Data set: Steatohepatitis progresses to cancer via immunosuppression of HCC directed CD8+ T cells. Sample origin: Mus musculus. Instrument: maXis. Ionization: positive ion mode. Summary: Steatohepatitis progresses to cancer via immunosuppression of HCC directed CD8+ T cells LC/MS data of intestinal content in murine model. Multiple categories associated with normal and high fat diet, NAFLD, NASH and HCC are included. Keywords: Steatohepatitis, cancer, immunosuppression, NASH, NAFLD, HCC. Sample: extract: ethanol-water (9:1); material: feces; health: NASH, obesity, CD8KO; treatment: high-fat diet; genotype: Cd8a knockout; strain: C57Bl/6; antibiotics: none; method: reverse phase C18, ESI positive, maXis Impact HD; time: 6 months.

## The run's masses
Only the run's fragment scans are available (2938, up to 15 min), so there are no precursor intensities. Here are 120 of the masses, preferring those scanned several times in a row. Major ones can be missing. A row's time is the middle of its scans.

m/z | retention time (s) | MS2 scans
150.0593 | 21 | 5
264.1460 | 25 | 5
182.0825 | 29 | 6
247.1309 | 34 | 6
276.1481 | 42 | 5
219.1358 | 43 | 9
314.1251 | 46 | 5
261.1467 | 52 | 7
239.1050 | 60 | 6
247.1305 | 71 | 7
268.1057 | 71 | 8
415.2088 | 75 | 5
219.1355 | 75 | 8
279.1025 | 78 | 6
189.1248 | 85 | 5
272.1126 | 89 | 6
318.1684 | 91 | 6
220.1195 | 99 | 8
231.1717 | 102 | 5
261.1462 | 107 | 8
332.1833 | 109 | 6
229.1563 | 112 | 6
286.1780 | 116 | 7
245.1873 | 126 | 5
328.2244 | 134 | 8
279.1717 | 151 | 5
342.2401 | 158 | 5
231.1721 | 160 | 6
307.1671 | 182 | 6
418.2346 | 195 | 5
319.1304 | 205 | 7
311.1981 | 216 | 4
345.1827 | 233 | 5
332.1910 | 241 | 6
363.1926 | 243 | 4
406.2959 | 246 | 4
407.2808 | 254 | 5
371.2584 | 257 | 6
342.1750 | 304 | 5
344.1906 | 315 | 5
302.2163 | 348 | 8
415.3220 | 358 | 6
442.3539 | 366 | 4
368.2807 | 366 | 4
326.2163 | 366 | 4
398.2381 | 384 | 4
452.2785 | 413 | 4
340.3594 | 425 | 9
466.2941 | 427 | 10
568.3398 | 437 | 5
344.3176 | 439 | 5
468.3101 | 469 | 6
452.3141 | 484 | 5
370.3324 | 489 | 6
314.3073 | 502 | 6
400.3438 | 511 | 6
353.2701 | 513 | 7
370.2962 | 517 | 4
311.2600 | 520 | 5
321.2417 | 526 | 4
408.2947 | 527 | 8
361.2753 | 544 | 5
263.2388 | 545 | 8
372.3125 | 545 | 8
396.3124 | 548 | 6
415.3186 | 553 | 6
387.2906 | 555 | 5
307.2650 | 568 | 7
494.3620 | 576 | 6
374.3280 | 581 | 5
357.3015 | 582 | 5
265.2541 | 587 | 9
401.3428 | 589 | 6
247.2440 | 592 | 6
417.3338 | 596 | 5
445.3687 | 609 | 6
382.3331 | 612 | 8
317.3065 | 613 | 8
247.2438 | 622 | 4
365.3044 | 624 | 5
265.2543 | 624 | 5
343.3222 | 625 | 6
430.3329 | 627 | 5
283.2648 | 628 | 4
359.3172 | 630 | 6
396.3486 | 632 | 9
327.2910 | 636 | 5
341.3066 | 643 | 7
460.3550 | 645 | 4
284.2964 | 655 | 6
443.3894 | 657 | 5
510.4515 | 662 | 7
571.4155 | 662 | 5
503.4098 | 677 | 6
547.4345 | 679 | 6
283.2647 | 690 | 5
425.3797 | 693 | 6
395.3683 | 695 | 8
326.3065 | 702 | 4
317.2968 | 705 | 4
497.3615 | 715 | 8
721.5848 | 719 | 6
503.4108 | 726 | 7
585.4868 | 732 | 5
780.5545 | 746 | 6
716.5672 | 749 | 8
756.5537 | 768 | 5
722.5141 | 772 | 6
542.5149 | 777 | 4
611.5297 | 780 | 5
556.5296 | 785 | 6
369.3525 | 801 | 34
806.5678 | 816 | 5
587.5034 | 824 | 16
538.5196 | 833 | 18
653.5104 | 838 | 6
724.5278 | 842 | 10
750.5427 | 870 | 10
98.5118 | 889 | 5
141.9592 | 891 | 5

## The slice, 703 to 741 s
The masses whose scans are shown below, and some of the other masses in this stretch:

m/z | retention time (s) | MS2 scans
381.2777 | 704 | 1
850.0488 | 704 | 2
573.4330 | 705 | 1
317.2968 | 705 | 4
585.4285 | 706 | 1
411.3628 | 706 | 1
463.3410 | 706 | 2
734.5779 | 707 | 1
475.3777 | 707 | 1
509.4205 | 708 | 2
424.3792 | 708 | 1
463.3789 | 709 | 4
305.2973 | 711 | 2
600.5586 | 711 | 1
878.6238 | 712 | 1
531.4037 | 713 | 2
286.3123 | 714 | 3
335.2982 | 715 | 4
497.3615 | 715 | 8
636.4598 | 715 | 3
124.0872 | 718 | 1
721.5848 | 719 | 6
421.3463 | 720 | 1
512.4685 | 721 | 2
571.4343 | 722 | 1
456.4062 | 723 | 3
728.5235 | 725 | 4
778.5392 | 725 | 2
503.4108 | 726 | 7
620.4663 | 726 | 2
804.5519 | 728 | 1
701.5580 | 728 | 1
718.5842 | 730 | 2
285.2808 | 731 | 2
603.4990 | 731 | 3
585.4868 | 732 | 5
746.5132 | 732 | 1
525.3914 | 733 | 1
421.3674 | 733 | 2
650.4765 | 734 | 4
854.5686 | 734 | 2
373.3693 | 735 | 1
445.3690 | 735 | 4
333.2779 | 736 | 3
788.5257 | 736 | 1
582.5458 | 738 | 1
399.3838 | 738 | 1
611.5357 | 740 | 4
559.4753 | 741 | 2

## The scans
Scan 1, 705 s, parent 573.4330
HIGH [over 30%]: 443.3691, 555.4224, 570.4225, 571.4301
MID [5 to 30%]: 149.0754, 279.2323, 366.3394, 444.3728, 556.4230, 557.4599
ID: Losses from the precursor: H2O to 555.4224.

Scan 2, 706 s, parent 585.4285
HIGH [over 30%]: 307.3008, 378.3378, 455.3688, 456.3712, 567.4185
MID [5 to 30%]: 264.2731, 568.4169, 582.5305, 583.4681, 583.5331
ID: Losses from the precursor: H2O to 567.4185. Fragment formulas: 567.4185 C35H55N2O4+, 455.3688 C34H47+, 378.3378 C24H44NO2+, 307.3008 C21H39O+. Best ion formula, uncertain: C35H57N2O5+.

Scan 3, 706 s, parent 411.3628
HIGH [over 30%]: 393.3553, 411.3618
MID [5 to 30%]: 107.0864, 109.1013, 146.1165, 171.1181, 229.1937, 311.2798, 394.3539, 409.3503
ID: Small ions: 171.1181 C13H15+, 109.1013 C8H13+, 107.0864 C8H11+.

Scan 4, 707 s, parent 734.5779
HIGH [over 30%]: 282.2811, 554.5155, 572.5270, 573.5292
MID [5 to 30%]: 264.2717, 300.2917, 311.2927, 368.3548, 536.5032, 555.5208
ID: Fragment formulas: 572.5270 C34H70NO5+, 554.5155 C34H68NO4+. Ion C40H80NO10+, likely [M+H]+ of C40H79NO10; structure open. Class: Sphingolipids.

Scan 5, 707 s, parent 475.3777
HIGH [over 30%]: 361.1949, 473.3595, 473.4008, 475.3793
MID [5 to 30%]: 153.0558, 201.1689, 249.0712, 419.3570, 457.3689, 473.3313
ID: Losses from the precursor: H2O to 457.3689. Small ions: 153.0558 C8H9O3+.

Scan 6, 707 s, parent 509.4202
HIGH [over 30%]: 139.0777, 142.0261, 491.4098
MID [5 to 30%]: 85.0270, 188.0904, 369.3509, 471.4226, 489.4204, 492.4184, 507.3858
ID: Losses from the precursor: H2O to 491.4098. Best ion formula, uncertain: C31H57O5+.

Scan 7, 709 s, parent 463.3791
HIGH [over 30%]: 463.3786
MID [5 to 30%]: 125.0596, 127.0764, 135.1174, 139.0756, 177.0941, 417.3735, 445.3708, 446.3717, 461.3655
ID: Fragment formulas: 445.3708 C29H49O3+, 417.3735 C28H49O2+, 139.0756 C8H11O2+, 135.1174 C10H15+, 127.0764 C7H11O2+, 125.0596 C7H9O2+. Best ion formula, uncertain: C29H51O4+.

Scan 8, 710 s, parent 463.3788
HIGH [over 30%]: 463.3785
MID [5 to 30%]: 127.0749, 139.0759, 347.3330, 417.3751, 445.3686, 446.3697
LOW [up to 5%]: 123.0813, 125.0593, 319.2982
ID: Fragments: 445.3686 C29H49O3+, 139.0759 C8H11O2+. Composition C29H51O4+; not identified further.

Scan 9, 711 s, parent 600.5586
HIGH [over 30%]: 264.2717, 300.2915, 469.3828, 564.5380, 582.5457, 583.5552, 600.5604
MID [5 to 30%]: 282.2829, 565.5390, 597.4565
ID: Losses from the precursor: H2O to 582.5457, 2 H2O to 564.5380. Assigned product ions: 582.5457 C36H72NO4+, 564.5380 C36H70NO3+, 300.2915 C18H38NO2+. Ion C36H74NO5+, likely [M+H]+ of C36H73NO5; structure open. Class: Sphingolipids.

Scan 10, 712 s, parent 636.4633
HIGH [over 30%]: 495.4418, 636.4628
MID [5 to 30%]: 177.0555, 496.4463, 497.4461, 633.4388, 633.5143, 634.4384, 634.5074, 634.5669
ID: Peaks explained: 495.4418 C31H59O4+, 177.0555 C10H9O3+. Lipid: PE 28:0 (C33H66NO8P, [M+H]+).

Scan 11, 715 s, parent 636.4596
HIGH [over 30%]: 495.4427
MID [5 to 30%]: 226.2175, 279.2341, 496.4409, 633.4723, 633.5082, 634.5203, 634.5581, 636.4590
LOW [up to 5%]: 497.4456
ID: Fragment formulas: 495.4427 C31H59O4+, 279.2341 C18H31O2+, 226.2175 C14H28NO+. Fragments are those of a phosphatidylethanolamine. Mass fits PE 28:0, C33H66NO8P, as [M+H]+.

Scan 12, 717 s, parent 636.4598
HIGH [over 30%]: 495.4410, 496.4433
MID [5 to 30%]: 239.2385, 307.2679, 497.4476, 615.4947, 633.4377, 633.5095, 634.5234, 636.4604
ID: Fragments: 495.4410 C31H59O4+, 239.2385 C16H31O+. Fragments are those of a phosphatidylethanolamine. Mass fits PE 28:0, C33H66NO8P, as [M+H]+.

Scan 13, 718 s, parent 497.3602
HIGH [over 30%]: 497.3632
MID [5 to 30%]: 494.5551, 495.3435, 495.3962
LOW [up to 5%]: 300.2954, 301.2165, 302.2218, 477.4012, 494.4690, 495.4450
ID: Unassigned.

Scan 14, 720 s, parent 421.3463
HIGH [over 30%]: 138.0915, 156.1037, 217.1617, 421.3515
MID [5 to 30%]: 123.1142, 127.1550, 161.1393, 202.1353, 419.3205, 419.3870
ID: Small ions: 161.1393 C6H17N4O+.

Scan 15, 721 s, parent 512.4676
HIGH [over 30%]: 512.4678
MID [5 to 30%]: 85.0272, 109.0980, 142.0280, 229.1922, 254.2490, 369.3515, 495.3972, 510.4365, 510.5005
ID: Best ion formula, uncertain: C31H62NO4+.

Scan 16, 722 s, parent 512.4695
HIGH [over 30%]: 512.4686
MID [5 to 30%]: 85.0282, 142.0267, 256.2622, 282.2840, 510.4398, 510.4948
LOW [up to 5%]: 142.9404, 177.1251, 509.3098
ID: Assigned ions: 256.2622 C16H34NO+, 85.0282 C4H5O2+. Level 3: CAR 24:0 | C31H61NO4 | [M+H]+.

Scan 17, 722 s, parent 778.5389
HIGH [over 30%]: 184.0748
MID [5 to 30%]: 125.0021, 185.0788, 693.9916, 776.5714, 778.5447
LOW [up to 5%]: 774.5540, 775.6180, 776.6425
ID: Lipid: PC 36:6 (C44H76NO8P, [M+H]+). Only the total of carbons and double bonds is known.

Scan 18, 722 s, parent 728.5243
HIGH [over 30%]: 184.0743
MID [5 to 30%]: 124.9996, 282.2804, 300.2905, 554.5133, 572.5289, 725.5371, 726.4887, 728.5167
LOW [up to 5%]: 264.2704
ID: Assigned ions: 554.5133 C34H68NO4+, 300.2905 C18H38NO2+, 282.2804 C18H36NO+, 264.2704 C18H34N+, 184.0743 C5H15NO4P+, 124.9996 C2H6O4P+. Lipid: PC 32:3 (C40H74NO8P, [M+H]+).

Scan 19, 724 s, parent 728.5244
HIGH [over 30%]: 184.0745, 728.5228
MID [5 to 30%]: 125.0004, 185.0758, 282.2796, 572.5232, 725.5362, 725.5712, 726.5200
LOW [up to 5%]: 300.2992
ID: Level 3: PC 32:3 | C40H74NO8P | [M+H]+.

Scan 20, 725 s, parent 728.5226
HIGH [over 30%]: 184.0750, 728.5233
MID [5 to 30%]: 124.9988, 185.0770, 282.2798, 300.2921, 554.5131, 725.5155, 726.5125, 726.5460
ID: Fragments: 554.5131 C34H68NO4+, 282.2798 C18H36NO+. Fragments are those of a phosphatidylcholine. Mass fits PC 32:3, C40H74NO8P, as [M+H]+.

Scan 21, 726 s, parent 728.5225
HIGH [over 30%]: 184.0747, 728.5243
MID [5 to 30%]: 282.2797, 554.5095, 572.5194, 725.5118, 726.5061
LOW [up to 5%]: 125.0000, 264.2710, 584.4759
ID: Peaks explained: 572.5194 C34H71NO3P+, 184.0747 C5H15NO4P+. Fragments are those of a phosphatidylcholine. Mass fits PC 32:3, C40H74NO8P, as [M+H]+.

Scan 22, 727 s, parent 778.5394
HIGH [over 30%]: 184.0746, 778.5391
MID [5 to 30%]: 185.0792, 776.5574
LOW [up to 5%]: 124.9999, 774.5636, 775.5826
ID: Fragment formulas: 184.0746 C5H15NO4P+, 124.9999 C2H6O4P+. phosphatidylcholine; PC 36:6; C44H76NO8P; [M+H]+. Only the total of carbons and double bonds is known.

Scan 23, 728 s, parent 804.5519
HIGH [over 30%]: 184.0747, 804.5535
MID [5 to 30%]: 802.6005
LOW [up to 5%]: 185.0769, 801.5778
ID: Level 3: PC 38:7 | C46H78NO8P | [M+H]+.

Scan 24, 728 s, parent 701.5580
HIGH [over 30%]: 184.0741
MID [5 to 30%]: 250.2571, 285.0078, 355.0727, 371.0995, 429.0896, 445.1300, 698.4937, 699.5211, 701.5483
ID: Fragments are those of a sphingomyelin. Mass fits SM 34:2;O2, C39H77N2O6P, as [M+H]+.

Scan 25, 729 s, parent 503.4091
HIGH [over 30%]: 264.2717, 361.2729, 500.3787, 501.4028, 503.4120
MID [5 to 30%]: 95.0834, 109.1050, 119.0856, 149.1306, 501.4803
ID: Fragment formulas: 361.2729 C23H37O3+, 119.0856 C9H11+. Best ion formula, uncertain: C32H55O4+.

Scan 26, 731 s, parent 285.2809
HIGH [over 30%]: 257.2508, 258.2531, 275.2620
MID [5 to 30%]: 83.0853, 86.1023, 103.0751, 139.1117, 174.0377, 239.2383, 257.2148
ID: Losses from the precursor: C2H4 to 257.2508, C2H6O to 239.2383. Small ions: 83.0853 C6H11+.

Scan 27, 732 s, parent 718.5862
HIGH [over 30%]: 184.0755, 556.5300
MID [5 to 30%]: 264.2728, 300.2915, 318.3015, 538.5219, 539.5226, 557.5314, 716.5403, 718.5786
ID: Assigned product ions: 556.5300 C34H70NO4+, 538.5219 C34H68NO3+, 318.3015 C18H40NO3+, 300.2915 C18H38NO2+, 184.0755 C12H10NO+. Ion C40H80NO9+; neutral C40H79NO9, RDBE 2; structure open.

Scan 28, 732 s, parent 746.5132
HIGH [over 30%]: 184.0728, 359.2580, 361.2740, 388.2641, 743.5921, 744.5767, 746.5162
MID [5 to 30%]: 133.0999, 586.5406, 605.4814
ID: Fragment formulas: 359.2580 C23H35O3+, 184.0728 C5H15NO4P+. Best ion formula, uncertain: C43H73NO7P+. Class: Glycerophospholipids.

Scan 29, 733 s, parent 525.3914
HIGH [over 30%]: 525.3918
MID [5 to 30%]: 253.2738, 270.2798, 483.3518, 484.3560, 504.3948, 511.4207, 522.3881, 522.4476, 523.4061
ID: Unknown.

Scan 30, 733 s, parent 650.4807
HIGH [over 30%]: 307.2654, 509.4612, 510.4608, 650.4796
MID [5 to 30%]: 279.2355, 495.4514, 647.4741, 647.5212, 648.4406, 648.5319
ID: phosphatidylethanolamine; PE 29:0; C34H68NO8P; [M+H]+.

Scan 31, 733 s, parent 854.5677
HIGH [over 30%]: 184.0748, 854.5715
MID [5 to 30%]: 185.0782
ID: PC 42:10, C50H80NO8P, [M+H]+; phosphatidylcholine by its class-specific fragments. Sum composition; the individual chains are not resolved.

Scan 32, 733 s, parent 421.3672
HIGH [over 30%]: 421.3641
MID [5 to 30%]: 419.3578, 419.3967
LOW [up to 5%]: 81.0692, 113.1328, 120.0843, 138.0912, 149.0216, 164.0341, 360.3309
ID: Small ions: 113.1328 C8H17+.

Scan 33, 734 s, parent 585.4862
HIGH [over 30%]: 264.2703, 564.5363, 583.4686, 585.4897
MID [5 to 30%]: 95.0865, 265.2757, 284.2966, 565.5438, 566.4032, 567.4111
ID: Composition C38H65O4+; not identified further. A better scan would help confirm this.

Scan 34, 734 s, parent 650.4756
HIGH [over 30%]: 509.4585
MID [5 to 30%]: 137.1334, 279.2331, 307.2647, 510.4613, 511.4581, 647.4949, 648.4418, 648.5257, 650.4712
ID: phosphatidylethanolamine; PE 29:0; C34H68NO8P; [M+H]+. Sum composition; the individual chains are not resolved.

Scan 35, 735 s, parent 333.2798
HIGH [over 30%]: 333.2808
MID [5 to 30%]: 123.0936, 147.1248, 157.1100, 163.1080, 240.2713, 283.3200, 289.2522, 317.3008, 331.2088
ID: Unassigned.

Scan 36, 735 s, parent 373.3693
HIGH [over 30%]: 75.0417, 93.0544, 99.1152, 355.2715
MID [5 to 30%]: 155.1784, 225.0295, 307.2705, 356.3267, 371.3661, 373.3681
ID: Small ions: 93.0544 C3H9O3+.

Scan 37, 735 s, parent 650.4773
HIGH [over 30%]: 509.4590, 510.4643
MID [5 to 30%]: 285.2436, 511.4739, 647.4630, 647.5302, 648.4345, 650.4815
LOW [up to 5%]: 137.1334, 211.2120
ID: Assigned ions: 511.4739 C32H63O4+, 509.4590 C32H61O4+, 285.2436 C17H33O3+, 137.1334 C10H17+. [M+H]+ of PE 29:0, C34H68NO8P (rule-based lipid annotation).

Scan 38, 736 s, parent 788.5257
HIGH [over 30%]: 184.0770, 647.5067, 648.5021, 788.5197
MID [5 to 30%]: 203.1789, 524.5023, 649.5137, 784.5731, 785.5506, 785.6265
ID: Losses from the precursor: C2H8NO4P to 647.5067. Fragment formulas: 524.5023 C33H66NO3+, 203.1789 C15H23+, 184.0770 C12H10NO+. Best ion formula, uncertain: C45H75NO8P+. Class: Glycerophospholipids.

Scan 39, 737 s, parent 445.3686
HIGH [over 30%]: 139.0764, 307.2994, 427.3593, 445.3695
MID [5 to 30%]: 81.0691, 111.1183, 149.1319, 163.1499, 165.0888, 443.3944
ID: Losses from the precursor: H2O to 427.3593. Fragments: 427.3593 C29H47O2+, 139.0764 C8H11O2+. Composition C29H49O3+; not identified further.

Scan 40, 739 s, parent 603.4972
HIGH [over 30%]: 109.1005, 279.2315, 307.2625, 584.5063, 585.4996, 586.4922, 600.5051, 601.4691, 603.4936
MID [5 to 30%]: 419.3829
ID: No annotation.

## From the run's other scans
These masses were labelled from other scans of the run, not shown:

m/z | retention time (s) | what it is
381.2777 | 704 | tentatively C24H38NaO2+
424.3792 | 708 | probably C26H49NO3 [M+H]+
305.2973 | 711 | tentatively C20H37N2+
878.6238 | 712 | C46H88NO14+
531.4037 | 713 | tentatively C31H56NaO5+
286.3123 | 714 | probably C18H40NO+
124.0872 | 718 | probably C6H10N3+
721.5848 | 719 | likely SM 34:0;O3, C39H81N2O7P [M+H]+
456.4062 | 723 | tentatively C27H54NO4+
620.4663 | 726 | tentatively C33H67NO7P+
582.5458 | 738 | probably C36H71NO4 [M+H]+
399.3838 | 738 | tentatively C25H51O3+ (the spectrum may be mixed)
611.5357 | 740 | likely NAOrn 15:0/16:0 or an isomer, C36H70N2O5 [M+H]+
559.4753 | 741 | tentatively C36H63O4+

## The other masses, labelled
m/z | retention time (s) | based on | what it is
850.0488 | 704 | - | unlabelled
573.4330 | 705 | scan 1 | unlabelled
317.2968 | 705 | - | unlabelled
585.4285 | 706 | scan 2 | tentatively C35H57N2O5+
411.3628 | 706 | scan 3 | unlabelled
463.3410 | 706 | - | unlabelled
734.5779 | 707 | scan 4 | probably C40H79NO10 [M+H]+
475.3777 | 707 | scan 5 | unlabelled
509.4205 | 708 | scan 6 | tentatively C31H57O5+
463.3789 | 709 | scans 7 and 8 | tentatively C29H51O4+
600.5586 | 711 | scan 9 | probably C36H73NO5 [M+H]+
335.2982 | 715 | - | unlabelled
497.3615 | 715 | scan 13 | unlabelled
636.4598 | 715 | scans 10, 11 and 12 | PE 28:0, C33H66NO8P [M+H]+
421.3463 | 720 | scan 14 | unlabelled
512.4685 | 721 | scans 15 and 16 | CAR 24:0, C31H61NO4 [M+H]+
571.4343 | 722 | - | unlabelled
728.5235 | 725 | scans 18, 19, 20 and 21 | PC 32:3, C40H74NO8P [M+H]+
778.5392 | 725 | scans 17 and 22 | PC 36:6, C44H76NO8P [M+H]+
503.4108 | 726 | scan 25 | tentatively C32H55O4+
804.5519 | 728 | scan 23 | PC 38:7, C46H78NO8P [M+H]+
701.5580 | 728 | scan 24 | SM 34:2;O2, C39H77N2O6P [M+H]+
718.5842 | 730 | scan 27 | C40H80NO9+
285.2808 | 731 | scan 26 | unlabelled
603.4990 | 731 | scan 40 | unlabelled
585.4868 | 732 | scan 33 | probably C38H65O4+
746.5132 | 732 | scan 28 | tentatively C43H73NO7P+
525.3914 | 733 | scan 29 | unlabelled
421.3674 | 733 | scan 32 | unlabelled
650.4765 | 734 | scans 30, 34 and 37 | PE 29:0, C34H68NO8P [M+H]+
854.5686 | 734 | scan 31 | PC 42:10, C50H80NO8P [M+H]+
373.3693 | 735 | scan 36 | unlabelled
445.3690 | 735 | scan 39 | probably C29H49O3+
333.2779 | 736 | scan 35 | unlabelled
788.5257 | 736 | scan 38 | tentatively C45H75NO8P+